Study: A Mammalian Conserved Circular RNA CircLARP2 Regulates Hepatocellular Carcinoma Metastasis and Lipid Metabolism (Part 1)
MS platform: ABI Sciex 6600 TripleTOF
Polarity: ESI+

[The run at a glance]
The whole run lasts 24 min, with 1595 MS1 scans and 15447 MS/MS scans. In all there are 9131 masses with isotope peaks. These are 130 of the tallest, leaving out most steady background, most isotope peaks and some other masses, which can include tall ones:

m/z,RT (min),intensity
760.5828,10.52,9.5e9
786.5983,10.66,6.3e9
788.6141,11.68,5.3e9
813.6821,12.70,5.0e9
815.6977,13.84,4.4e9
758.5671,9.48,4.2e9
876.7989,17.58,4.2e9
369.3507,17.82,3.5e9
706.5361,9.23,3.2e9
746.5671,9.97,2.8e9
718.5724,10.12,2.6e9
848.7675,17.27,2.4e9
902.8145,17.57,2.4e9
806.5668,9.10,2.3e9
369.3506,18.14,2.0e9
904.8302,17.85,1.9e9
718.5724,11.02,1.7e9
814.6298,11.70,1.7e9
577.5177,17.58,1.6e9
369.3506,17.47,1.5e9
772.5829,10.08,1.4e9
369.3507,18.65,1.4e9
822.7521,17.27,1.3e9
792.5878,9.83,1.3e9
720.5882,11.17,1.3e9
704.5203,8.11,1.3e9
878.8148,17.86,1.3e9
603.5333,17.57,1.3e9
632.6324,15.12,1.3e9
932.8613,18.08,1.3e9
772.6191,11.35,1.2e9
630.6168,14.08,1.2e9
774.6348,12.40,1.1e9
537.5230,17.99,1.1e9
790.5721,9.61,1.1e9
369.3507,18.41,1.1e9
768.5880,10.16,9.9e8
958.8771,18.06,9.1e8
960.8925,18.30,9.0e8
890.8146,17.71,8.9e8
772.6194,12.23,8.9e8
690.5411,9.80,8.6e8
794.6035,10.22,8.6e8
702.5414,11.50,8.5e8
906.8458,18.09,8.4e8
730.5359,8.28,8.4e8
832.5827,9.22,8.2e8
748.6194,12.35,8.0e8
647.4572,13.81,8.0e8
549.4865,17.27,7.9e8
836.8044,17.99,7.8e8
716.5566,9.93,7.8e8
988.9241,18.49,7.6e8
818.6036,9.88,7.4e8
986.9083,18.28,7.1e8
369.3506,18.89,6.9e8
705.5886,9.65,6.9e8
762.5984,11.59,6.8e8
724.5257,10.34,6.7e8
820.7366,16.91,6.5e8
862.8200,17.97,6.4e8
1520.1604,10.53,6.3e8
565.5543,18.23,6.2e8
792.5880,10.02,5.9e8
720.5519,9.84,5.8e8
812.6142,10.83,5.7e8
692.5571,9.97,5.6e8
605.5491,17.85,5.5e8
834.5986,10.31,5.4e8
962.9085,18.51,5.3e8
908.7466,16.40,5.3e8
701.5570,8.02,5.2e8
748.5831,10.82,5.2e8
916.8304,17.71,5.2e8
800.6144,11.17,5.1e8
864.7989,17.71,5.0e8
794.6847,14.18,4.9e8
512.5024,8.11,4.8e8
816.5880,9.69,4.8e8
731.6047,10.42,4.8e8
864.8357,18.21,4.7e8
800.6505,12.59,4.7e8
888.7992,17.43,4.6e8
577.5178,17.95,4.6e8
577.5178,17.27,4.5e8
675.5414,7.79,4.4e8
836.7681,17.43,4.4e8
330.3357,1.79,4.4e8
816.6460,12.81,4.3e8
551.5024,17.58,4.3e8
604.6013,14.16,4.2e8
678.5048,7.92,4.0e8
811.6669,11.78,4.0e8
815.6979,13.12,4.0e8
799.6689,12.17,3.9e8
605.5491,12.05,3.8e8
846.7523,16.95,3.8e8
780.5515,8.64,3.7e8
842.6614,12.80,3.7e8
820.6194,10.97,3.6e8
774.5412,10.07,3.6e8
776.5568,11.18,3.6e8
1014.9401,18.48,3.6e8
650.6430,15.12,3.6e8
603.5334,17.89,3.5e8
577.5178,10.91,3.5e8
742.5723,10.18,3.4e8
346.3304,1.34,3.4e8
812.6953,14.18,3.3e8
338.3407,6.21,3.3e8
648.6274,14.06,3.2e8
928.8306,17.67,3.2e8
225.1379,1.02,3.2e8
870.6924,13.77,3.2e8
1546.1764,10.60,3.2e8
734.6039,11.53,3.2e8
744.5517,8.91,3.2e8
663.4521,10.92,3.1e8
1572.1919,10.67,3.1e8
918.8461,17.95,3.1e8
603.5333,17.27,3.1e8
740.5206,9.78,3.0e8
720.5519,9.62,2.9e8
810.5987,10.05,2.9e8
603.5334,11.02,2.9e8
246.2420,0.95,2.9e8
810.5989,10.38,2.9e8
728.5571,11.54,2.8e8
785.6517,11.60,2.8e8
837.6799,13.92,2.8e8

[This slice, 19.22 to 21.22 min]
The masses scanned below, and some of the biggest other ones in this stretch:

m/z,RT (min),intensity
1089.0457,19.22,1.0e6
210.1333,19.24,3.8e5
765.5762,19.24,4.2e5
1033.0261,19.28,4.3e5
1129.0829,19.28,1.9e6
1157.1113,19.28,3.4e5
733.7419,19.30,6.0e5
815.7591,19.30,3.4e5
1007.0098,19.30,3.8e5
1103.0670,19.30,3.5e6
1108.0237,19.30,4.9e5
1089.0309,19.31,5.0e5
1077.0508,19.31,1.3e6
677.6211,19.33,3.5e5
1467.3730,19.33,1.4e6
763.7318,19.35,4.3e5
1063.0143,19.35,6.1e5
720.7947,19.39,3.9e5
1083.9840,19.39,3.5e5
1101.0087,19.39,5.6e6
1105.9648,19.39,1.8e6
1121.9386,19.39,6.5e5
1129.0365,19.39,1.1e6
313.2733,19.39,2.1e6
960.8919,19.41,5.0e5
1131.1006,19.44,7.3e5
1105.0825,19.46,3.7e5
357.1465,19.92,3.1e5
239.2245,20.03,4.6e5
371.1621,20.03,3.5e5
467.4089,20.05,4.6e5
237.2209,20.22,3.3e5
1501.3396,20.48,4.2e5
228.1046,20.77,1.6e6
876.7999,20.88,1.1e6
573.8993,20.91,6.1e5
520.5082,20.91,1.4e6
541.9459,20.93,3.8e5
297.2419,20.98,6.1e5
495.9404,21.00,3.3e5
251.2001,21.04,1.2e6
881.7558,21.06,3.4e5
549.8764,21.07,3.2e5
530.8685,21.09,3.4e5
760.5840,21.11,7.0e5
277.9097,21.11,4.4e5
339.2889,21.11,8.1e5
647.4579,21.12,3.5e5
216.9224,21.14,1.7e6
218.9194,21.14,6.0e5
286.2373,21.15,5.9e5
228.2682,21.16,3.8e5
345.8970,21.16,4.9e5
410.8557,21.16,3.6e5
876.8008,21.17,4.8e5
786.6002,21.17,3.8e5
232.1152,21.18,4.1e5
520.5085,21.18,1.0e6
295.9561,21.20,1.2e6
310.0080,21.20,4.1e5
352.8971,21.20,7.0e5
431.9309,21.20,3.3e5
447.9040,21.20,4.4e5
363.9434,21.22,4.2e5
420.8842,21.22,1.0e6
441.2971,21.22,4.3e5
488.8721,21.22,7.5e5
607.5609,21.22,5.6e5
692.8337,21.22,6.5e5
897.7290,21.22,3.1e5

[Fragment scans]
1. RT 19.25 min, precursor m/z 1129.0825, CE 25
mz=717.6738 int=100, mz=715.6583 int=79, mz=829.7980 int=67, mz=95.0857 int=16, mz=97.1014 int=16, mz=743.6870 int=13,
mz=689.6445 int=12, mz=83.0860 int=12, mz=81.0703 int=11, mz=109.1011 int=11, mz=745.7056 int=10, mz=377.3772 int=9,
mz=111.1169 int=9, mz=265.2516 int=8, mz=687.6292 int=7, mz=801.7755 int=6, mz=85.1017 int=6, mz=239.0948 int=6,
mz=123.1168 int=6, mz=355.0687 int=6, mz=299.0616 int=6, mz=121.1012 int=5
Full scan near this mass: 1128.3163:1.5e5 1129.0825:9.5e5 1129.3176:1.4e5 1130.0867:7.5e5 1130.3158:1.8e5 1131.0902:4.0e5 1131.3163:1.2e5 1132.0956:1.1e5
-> Small ions: 123.1168 C9H15+, 111.1169 C8H15+, 109.1011 C8H13+, 97.1014 C7H13+, 95.0857 C7H11+, 85.1017 C6H13+, 83.0860 C6H11+, 81.0703 C6H9+. Formula: undetermined. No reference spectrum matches.

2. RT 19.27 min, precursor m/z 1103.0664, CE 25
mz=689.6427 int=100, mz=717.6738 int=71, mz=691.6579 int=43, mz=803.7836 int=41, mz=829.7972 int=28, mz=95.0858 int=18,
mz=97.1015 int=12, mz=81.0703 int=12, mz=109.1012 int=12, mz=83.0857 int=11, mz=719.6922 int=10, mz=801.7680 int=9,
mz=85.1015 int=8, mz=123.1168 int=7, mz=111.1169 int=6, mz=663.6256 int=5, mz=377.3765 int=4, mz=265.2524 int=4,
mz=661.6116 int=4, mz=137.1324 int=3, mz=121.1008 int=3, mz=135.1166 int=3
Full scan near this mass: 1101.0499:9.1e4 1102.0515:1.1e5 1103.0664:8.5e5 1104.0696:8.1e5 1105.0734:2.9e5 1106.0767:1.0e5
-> Small ions: 123.1168 C9H15+, 111.1169 C8H15+, 109.1012 C8H13+, 97.1015 C7H13+, 95.0858 C7H11+, 85.1015 C6H13+, 83.0857 C6H11+, 81.0703 C6H9+. Formula: undetermined. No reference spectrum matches.

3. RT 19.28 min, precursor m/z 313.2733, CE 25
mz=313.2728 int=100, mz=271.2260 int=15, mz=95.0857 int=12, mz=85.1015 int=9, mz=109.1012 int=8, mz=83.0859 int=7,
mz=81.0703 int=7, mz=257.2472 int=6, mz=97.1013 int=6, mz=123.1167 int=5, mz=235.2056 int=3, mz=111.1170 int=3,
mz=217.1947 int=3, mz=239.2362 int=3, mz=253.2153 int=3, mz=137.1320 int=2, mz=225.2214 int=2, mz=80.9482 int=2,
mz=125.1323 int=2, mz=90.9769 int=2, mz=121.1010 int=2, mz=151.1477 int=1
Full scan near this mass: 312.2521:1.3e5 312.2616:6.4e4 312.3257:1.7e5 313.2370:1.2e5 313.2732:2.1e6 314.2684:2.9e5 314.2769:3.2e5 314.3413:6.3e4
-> Likely the lipid MG 16:0 (C19H38O4, [M+H-H2O]+).
Fragment ions:
- 313.2728 C19H37O3+ (precursor)
- 271.2260 C16H31O3+ (C3H6 lost)
- 257.2472 C16H33O2+ (C3H4O lost)
- 239.2362 C16H31O+ (C3H6O2 lost)
- 235.2056 C16H27O+
- 225.2214 C15H29O+ (C4H8O2 lost)
- 217.1947 C16H25+
- 151.1477 C11H19+
- 137.1320 C10H17+
- 125.1323 C9H17+
- 123.1167 C9H15+
- 121.1010 C9H13+
- 111.1170 C8H15+
- 109.1012 C8H13+
- 97.1013 C7H13+
- 95.0857 C7H11+
- 85.1015 C6H13+
- 83.0859 C6H11+
- 81.0703 C6H9+

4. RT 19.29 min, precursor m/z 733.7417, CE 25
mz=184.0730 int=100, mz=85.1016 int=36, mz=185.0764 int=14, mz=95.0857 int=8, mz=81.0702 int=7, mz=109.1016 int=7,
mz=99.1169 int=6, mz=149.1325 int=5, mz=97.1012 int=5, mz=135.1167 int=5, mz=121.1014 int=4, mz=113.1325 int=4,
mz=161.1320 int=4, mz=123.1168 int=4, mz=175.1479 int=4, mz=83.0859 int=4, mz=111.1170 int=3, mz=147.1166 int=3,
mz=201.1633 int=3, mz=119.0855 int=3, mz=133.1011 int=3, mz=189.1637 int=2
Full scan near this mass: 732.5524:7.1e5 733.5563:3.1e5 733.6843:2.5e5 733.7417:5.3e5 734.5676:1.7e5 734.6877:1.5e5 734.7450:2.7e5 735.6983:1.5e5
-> Small ions: 149.1325 C11H17+, 109.1016 C8H13+, 99.1169 C7H15+, 95.0857 C7H11+, 85.1016 C6H13+, 81.0702 C6H9+. Formula: undetermined. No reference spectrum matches. The spectrum may be mixed.

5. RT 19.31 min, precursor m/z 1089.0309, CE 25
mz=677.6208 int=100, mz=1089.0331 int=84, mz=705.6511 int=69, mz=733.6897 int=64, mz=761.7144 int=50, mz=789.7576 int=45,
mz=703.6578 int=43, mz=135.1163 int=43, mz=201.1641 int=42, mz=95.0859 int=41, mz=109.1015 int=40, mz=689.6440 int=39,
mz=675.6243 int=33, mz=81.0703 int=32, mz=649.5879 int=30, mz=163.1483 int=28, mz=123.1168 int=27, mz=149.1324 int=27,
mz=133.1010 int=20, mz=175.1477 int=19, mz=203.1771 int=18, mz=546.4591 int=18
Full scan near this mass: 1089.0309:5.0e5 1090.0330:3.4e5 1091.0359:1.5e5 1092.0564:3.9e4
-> Small ions: 163.1483 C12H19+, 149.1324 C11H17+, 133.1010 C10H13+, 123.1168 C9H15+, 109.1015 C8H13+, 95.0859 C7H11+, 81.0703 C6H9+. Formula: undetermined. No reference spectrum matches.

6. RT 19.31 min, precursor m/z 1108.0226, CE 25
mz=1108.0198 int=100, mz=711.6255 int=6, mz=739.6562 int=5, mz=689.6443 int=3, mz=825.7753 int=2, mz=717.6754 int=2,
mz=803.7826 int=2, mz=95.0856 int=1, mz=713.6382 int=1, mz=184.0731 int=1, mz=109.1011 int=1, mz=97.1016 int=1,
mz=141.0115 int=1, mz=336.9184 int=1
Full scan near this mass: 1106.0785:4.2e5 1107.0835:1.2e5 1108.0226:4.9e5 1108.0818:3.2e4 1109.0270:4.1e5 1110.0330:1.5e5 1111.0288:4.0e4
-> Small ions: 109.1011 C8H13+, 97.1016 C7H13+, 95.0856 C7H11+. Formula: undetermined. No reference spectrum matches.

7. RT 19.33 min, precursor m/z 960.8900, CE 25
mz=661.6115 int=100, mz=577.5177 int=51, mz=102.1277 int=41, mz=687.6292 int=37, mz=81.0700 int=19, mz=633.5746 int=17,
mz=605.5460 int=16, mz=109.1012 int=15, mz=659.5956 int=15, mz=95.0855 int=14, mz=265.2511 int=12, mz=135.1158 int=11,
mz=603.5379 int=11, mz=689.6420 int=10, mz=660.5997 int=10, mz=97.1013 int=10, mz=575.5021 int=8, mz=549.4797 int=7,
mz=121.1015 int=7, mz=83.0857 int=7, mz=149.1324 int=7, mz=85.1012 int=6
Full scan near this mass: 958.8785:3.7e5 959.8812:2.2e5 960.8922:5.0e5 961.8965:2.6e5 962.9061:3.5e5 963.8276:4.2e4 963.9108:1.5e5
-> Composition C61H118NO6+; not identified further.
Fragment ions:
- 687.6292 C45H83O4+
- 661.6115 C43H81O4+
- 659.5956 C43H79O4+
- 577.5177 C37H69O4+
- 575.5021 C37H67O4+
- 149.1324 C11H17+
- 121.1015 C9H13+
- 109.1012 C8H13+
- 97.1013 C7H13+
- 95.0855 C7H11+
- 85.1012 C6H13+
- 83.0857 C6H11+
- 81.0700 C6H9+

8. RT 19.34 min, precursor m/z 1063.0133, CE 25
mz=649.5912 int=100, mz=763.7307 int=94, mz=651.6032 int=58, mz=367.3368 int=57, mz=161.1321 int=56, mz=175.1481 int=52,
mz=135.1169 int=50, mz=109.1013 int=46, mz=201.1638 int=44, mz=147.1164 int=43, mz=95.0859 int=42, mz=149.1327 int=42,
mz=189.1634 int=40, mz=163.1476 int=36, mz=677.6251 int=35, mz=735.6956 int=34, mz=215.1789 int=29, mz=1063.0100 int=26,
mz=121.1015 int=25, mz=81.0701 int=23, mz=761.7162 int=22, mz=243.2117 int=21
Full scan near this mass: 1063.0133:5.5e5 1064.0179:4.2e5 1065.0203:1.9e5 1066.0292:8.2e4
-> Small ions: 161.1321 C12H17+, 149.1327 C11H17+, 147.1164 C11H15+, 135.1169 C10H15+, 121.1015 C9H13+, 109.1013 C8H13+, 95.0859 C7H11+, 81.0701 C6H9+. Formula: undetermined. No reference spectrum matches.

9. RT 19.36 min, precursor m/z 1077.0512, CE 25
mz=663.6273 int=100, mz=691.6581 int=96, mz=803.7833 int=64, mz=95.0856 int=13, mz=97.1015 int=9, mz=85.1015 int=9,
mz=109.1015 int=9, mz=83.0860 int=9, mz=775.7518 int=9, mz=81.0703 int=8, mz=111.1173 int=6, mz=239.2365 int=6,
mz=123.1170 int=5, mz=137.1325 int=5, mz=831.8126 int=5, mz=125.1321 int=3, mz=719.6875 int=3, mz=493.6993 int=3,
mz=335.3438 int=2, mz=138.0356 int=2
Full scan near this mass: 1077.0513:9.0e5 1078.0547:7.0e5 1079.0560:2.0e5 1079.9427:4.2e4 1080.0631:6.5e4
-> Ion C69H138NO6+, likely [M+NH4]+ of C69H134O6; structure open.
Fragment ions:
- 803.7833 C53H103O4+
- 775.7518 C51H99O4+
- 691.6581 C45H87O4+
- 663.6273 C43H83O4+
- 239.2365 C16H31O+
- 137.1325 C10H17+
- 123.1170 C9H15+
- 111.1173 C8H15+
- 109.1015 C8H13+
- 97.1015 C7H13+
- 95.0856 C7H11+
- 85.1015 C6H13+
- 83.0860 C6H11+
- 81.0703 C6H9+

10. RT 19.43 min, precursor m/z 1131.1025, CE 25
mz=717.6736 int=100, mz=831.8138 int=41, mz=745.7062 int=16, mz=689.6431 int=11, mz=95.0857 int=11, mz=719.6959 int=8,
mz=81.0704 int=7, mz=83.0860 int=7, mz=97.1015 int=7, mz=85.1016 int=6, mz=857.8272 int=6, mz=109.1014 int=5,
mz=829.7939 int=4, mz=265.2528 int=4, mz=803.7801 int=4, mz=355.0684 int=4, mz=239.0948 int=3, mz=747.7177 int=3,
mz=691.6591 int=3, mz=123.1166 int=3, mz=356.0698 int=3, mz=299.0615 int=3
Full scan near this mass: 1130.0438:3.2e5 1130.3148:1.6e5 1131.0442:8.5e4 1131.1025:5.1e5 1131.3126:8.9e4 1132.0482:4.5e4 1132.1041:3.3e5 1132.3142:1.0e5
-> Small ions: 109.1014 C8H13+, 97.1015 C7H13+, 95.0857 C7H11+, 85.1016 C6H13+, 83.0860 C6H11+, 81.0704 C6H9+. Formula: undetermined. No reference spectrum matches.

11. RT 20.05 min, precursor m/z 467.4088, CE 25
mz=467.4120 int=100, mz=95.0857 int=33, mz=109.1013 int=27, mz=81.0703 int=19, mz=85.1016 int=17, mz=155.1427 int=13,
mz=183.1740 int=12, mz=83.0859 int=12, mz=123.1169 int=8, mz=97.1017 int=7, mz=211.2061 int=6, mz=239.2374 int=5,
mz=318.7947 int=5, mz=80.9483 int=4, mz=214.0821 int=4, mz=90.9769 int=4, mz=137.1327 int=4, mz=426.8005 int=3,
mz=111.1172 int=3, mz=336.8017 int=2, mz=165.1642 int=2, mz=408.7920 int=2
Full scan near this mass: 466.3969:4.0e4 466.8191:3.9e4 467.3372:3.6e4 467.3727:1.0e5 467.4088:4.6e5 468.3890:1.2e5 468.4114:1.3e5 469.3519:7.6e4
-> Ion formula probably C29H55O4+.
Fragment ions:
- 467.4120 C29H55O4+ (precursor)
- 239.2374 C16H31O+
- 211.2061 C14H27O+
- 183.1740 C12H23O+
- 165.1642 C12H21+
- 155.1427 C10H19O+
- 137.1327 C10H17+
- 123.1169 C9H15+
- 111.1172 C8H15+
- 109.1013 C8H13+
- 97.1017 C7H13+
- 95.0857 C7H11+
- 85.1016 C6H13+
- 83.0859 C6H11+
- 81.0703 C6H9+

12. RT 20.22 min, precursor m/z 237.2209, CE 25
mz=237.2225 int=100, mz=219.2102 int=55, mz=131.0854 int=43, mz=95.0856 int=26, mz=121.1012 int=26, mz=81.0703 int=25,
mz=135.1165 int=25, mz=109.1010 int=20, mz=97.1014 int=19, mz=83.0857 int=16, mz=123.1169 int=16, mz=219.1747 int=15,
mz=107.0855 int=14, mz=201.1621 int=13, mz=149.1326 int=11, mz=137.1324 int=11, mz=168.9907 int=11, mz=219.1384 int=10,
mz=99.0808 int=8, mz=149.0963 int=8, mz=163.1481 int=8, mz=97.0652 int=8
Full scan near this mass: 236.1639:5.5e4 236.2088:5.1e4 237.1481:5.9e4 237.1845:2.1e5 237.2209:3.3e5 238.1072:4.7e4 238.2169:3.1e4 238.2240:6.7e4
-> Composition C16H29O+; not identified further.
Fragment ions:
- 237.2225 C16H29O+ (precursor)
- 219.2102 C16H27+ (H2O lost)
- 163.1481 C12H19+ (C4H10O lost)
- 149.1326 C11H17+ (C5H12O lost)
- 137.1324 C10H17+
- 135.1165 C10H15+
- 123.1169 C9H15+
- 121.1012 C9H13+
- 109.1010 C8H13+
- 107.0855 C8H11+
- 99.0808 C6H11O+
- 97.1014 C7H13+
- 97.0652 C6H9O+
- 95.0856 C7H11+
- 83.0857 C6H11+
- 81.0703 C6H9+

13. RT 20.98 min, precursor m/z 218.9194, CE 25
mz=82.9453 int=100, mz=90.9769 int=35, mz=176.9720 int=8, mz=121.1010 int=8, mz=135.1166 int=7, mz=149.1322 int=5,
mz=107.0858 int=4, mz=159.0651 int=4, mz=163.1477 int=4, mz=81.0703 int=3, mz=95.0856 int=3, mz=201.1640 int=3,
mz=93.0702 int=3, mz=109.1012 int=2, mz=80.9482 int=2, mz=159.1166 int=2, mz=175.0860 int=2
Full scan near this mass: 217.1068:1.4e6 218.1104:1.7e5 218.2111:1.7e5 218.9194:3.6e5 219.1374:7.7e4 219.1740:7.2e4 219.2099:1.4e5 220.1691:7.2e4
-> Formula: undetermined. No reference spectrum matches.

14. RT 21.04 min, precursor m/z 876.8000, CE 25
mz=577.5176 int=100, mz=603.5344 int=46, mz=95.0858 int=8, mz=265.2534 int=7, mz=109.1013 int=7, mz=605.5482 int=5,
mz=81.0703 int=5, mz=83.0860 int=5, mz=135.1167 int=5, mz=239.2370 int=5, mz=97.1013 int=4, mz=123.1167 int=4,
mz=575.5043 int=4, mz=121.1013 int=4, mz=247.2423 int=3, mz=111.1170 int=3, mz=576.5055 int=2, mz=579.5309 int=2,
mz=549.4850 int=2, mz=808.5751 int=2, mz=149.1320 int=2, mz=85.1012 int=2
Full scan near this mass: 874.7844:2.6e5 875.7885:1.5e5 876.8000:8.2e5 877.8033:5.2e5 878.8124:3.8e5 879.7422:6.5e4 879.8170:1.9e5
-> Level 3: TG 52:2 | C55H102O6 | [M+NH4]+.
Fragment ions:
- 603.5344 C39H71O4+
- 577.5176 C37H69O4+
- 265.2534 C18H33O+
- 239.2370 C16H31O+
- 135.1167 C10H15+
- 109.1013 C8H13+
- 97.1013 C7H13+
- 95.0858 C7H11+
- 83.0860 C6H11+
- 81.0703 C6H9+

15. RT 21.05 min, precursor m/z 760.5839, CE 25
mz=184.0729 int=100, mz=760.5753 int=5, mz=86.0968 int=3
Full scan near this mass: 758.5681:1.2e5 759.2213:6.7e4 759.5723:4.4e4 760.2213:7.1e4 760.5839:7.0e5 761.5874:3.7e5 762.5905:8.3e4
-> PC 34:1, C42H82NO8P, [M+H]+; phosphatidylcholine by its class-specific fragments.
Fragment ions:
- 184.0729 C5H15NO4P+

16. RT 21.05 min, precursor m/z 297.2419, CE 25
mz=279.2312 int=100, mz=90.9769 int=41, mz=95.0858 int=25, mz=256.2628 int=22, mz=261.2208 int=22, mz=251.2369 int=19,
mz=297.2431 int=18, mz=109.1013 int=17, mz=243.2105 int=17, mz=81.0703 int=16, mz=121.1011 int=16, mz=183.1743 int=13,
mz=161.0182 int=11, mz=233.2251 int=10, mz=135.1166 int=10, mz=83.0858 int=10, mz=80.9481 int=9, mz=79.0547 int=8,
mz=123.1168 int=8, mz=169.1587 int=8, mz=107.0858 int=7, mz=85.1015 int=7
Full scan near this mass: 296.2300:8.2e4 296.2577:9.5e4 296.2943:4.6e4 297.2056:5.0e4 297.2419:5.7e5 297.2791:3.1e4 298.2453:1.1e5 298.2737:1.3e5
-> Composition C18H33O3+; not identified further.
Fragment ions:
- 297.2431 C18H33O3+ (precursor)
- 279.2312 C18H31O2+ (H2O lost)
- 261.2208 C18H29O+ (2 H2O lost)
- 251.2369 C17H31O+ (CH2O2 lost)
- 243.2105 C18H27+ (3 H2O lost)
- 183.1743 C12H23O+
- 169.1587 C11H21O+
- 135.1166 C10H15+
- 123.1168 C9H15+
- 121.1011 C9H13+
- 109.1013 C8H13+
- 107.0858 C8H11+
- 95.0858 C7H11+
- 85.1015 C6H13+
- 83.0858 C6H11+
- 81.0703 C6H9+
- 79.0547 C6H7+

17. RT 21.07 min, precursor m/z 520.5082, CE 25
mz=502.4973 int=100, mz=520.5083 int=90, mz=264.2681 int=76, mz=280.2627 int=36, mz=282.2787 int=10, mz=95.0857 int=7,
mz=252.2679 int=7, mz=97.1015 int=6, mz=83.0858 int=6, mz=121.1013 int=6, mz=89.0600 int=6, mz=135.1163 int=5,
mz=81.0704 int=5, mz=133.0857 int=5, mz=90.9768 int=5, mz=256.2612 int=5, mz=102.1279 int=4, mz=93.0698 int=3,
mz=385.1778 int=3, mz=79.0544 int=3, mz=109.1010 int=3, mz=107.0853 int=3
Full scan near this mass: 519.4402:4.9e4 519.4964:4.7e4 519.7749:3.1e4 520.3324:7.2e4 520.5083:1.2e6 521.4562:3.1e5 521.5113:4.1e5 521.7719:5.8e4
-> Fragments are those of a ceramide. Mass fits Cer 18:1;O2/16:0, C34H67NO3, as [M+H-H2O]+.
Fragment ions:
- 520.5083 C34H66NO2+ (precursor)
- 502.4973 C34H64NO+ (H2O lost)
- 282.2787 C18H36NO+
- 264.2681 C18H34N+
- 252.2679 C17H34N+
- 135.1163 C10H15+
- 121.1013 C9H13+
- 102.1279 C6H16N+
- 97.1015 C7H13+
- 95.0857 C7H11+
- 83.0858 C6H11+
- 81.0704 C6H9+

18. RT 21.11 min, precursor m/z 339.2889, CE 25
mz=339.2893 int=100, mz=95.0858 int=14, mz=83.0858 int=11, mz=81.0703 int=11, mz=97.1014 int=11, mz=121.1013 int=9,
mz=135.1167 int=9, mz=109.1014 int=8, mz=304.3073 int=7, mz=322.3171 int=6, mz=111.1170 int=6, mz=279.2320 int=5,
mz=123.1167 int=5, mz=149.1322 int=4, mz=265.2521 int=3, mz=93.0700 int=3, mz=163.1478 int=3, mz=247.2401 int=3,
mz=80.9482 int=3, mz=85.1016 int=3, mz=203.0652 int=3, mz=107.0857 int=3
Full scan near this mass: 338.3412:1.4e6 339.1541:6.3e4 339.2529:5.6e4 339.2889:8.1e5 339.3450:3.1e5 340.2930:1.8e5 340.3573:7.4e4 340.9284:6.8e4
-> Composition C21H39O3+; not identified further.
Fragment ions:
- 339.2893 C21H39O3+ (precursor)
- 279.2320 C18H31O2+ (C3H8O lost)
- 265.2521 C18H33O+ (C3H6O2 lost)
- 163.1478 C12H19+
- 149.1322 C11H17+
- 135.1167 C10H15+
- 123.1167 C9H15+
- 121.1013 C9H13+
- 111.1170 C8H15+
- 109.1014 C8H13+
- 107.0857 C8H11+
- 97.1014 C7H13+
- 95.0858 C7H11+
- 93.0700 C7H9+
- 85.1016 C6H13+
- 83.0858 C6H11+
- 81.0703 C6H9+

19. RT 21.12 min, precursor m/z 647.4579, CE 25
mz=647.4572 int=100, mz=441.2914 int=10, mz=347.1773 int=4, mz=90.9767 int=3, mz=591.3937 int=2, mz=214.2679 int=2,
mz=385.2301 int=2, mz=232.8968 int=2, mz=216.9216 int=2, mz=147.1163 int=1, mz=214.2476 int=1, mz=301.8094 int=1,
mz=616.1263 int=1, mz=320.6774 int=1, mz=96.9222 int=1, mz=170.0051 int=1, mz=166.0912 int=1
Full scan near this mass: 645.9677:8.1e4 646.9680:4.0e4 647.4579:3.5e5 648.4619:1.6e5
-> Composition C42H64O3P+; not identified further.
Fragment ions:
- 647.4572 C42H64O3P+ (precursor)
- 347.1773 C20H28O3P+
- 147.1163 C11H15+
Ranked candidates for C42H63O3P [M+H]+:
- Irgafos 168, CC(C)(C)c1ccc(OP(Oc2ccc(C(C)(C)C)cc2C(C)(C)C)Oc2ccc(C(C)(C)C)cc2C(C)(C)C)c(C(C)(C)C)c1 44%
- not listed 56%

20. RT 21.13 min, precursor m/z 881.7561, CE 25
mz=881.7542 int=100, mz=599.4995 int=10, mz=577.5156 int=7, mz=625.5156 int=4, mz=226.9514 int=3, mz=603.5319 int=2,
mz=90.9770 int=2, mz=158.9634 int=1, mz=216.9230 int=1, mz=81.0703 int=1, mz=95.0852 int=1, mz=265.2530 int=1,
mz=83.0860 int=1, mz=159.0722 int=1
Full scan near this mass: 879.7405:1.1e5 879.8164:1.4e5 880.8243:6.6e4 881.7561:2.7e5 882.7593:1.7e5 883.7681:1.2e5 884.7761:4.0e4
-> Ion C55H102NaO6+, likely [M+Na]+ of C55H102O6; structure open.
Fragment ions:
- 881.7542 C55H102NaO6+ (precursor)
- 625.5156 C39H70NaO4+
- 603.5319 C37H72NaO4+
- 599.4995 C37H68NaO4+
- 577.5156 C35H70NaO4+
- 265.2530 C18H33O+
- 95.0852 C7H11+
- 83.0860 C6H11+
- 81.0703 C6H9+

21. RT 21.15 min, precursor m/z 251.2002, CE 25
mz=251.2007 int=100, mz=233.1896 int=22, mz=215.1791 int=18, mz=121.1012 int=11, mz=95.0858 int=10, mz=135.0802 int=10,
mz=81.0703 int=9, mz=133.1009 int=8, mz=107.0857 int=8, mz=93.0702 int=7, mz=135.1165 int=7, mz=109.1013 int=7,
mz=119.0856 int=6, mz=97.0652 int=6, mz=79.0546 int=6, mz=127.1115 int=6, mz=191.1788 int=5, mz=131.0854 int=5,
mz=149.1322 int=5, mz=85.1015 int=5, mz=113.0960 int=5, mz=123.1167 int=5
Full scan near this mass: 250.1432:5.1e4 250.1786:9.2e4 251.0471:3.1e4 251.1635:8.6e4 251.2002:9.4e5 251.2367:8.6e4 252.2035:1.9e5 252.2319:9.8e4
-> Composition C16H27O2+; not identified further.
Fragment ions:
- 251.2007 C16H27O2+ (precursor)
- 233.1896 C16H25O+ (H2O lost)
- 215.1791 C16H23+ (2 H2O lost)
- 191.1788 C14H23+ (C2H4O2 lost)
- 149.1322 C11H17+
- 135.1165 C10H15+
- 135.0802 C9H11O+
- 133.1009 C10H13+
- 131.0854 C10H11+
- 127.1115 C8H15O+
- 123.1167 C9H15+
- 121.1012 C9H13+
- 119.0856 C9H11+
- 113.0960 C7H13O+
- 109.1013 C8H13+
- 107.0857 C8H11+
- 97.0652 C6H9O+
- 95.0858 C7H11+
- 93.0702 C7H9+
- 85.1015 C6H13+
- 81.0703 C6H9+
- 79.0546 C6H7+

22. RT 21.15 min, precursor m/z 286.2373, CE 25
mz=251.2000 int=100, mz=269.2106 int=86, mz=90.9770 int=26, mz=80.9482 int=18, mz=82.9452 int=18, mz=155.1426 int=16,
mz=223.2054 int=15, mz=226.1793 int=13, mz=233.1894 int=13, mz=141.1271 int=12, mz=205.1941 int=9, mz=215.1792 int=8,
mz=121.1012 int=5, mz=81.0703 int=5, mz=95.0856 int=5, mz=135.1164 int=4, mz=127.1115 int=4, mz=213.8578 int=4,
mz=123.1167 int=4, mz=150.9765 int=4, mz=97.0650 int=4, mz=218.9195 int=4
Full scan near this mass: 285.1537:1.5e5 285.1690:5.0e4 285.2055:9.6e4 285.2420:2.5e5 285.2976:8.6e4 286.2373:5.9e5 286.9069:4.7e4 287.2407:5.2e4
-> Ion C16H32NO3+, likely [M+NH4]+ of C16H28O3; structure open.
Fragment ions:
- 269.2106 C16H29O3+ (NH3 lost)
- 251.2000 C16H27O2+ (H2O + NH3 lost)
- 233.1894 C16H25O+ (2 H2O + NH3 lost)
- 226.1793 C13H24NO2+ (C3H8O lost)
- 223.2054 C15H27O+ (CH5NO2 lost)
- 215.1792 C16H23+
- 155.1426 C10H19O+
- 141.1271 C9H17O+
- 135.1164 C10H15+
- 127.1115 C8H15O+
- 121.1012 C9H13+
- 95.0856 C7H11+
- 81.0703 C6H9+

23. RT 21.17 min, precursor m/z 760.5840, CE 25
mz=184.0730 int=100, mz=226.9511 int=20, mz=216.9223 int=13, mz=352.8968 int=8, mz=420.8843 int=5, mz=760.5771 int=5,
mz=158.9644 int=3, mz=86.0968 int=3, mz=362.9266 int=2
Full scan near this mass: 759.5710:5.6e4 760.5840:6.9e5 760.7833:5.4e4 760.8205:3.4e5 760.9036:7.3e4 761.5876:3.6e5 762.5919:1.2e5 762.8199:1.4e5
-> phosphatidylcholine; PC 34:1; C42H82NO8P; [M+H]+.
Fragment ions:
- 760.5771 C42H83NO8P+ (precursor)
- 184.0730 C5H15NO4P+

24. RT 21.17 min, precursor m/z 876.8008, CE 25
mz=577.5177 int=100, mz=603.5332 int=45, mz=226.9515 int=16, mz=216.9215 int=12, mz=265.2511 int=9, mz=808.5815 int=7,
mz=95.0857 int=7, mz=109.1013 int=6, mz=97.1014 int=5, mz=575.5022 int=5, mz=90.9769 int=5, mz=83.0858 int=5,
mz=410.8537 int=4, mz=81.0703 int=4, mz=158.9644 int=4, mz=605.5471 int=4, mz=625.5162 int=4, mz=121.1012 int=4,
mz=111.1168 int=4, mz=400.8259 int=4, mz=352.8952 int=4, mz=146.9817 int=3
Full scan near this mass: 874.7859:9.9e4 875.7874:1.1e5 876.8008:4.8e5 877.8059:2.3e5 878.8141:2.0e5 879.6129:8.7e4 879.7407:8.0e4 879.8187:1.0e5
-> triacylglycerol; TG 52:2; C55H102O6; [M+NH4]+.
Fragment ions:
- 603.5332 C39H71O4+
- 577.5177 C37H69O4+
- 575.5022 C37H67O4+
- 121.1012 C9H13+
- 111.1168 C8H15+
- 109.1013 C8H13+
- 97.1014 C7H13+
- 95.0857 C7H11+
- 83.0858 C6H11+
- 81.0703 C6H9+

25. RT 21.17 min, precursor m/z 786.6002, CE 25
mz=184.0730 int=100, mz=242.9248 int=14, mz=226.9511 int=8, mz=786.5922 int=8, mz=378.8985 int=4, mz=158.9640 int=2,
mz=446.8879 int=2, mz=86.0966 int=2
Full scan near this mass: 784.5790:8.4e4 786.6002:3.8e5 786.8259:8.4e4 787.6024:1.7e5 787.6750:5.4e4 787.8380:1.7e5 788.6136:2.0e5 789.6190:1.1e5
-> Lipid: PC 36:2 (C44H84NO8P, [M+H]+).
Fragment ions:
- 786.5922 C44H85NO8P+ (precursor)
- 184.0730 C5H15NO4P+

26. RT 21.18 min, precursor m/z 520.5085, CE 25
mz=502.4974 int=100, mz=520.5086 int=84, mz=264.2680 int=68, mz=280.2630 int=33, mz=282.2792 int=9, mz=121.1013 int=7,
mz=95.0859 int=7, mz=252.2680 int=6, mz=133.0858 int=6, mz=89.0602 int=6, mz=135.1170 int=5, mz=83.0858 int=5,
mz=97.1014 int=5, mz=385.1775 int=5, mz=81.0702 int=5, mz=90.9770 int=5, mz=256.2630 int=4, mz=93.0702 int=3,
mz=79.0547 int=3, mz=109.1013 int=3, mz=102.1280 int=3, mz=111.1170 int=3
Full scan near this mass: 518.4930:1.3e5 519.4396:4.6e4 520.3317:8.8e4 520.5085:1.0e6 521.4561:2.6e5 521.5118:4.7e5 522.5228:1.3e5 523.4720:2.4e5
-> The fragments point to ceramide: Cer 18:1;O2/16:0, C34H67NO3, [M+H-H2O]+.
Fragment ions:
- 520.5086 C34H66NO2+ (precursor)
- 502.4974 C34H64NO+ (H2O lost)
- 282.2792 C18H36NO+
- 280.2630 C18H34NO+
- 264.2680 C18H34N+
- 256.2630 C16H34NO+
- 252.2680 C17H34N+
- 135.1170 C10H15+
- 121.1013 C9H13+
- 97.1014 C7H13+
- 95.0859 C7H11+
- 83.0858 C6H11+
- 81.0702 C6H9+

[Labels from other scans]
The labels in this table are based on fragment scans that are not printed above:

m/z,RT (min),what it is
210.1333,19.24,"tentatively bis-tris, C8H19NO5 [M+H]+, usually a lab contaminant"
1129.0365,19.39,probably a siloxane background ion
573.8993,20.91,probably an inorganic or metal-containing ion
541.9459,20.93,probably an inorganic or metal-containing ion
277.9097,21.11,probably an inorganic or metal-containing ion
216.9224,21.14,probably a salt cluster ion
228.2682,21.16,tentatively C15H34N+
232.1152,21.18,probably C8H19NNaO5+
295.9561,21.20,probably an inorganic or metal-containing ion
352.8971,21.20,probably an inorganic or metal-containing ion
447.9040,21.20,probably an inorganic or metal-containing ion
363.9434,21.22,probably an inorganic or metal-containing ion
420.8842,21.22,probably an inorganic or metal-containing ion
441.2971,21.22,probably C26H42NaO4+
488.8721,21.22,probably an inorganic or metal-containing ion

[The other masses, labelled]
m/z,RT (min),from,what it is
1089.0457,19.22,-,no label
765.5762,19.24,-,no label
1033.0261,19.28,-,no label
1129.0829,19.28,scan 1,no label
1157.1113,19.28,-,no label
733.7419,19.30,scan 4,no label
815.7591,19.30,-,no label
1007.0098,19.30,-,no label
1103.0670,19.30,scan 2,no label
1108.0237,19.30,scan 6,no label
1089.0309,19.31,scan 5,no label
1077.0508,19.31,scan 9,probably C69H134O6 [M+NH4]+
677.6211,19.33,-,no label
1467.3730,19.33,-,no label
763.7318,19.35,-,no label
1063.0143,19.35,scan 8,no label
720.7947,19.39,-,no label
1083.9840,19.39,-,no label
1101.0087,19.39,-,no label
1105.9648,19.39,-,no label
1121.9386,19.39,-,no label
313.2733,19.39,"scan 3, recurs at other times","likely MG 16:0, C19H38O4 [M+H-H2O]+ (perhaps background, or a peak's tail)"
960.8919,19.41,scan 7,C61H118NO6+
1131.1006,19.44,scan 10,no label
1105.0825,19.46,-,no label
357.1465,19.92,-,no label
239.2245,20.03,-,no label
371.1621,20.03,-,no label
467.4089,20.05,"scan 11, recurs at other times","tentatively C29H55O4+ (perhaps background, or a peak's tail)"
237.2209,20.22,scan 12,C16H29O+
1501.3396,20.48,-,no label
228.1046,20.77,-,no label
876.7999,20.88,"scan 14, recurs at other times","TG 52:2, C55H102O6 [M+NH4]+ (perhaps background, or a peak's tail)"
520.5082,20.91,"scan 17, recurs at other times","Cer 18:1;O2/16:0, C34H67NO3 [M+H-H2O]+ (perhaps background, or a peak's tail)"
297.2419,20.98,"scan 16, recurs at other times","C18H33O3+ (perhaps background, or a peak's tail)"
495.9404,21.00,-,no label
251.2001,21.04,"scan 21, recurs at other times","C16H27O2+ (perhaps background, or a peak's tail)"
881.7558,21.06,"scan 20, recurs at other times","probably C55H102O6 [M+Na]+ (perhaps background, or a peak's tail)"
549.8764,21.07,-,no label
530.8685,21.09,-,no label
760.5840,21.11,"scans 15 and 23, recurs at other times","PC 34:1, C42H82NO8P [M+H]+ (perhaps background, or a peak's tail)"
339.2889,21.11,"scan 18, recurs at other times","C21H39O3+ (perhaps background, or a peak's tail)"
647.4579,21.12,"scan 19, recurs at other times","C42H64O3P+ (perhaps background, or a peak's tail)"
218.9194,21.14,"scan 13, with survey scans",probably an isotope peak of 216.9224
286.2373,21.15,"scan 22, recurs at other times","probably C16H28O3 [M+NH4]+ (perhaps background, or a peak's tail)"
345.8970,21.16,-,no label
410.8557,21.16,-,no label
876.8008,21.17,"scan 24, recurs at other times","TG 52:2, C55H102O6 [M+NH4]+ (perhaps background, or a peak's tail)"
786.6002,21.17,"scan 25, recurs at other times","PC 36:2, C44H84NO8P [M+H]+ (perhaps background, or a peak's tail)"
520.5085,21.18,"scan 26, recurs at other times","Cer 18:1;O2/16:0, C34H67NO3 [M+H-H2O]+ (perhaps background, or a peak's tail)"
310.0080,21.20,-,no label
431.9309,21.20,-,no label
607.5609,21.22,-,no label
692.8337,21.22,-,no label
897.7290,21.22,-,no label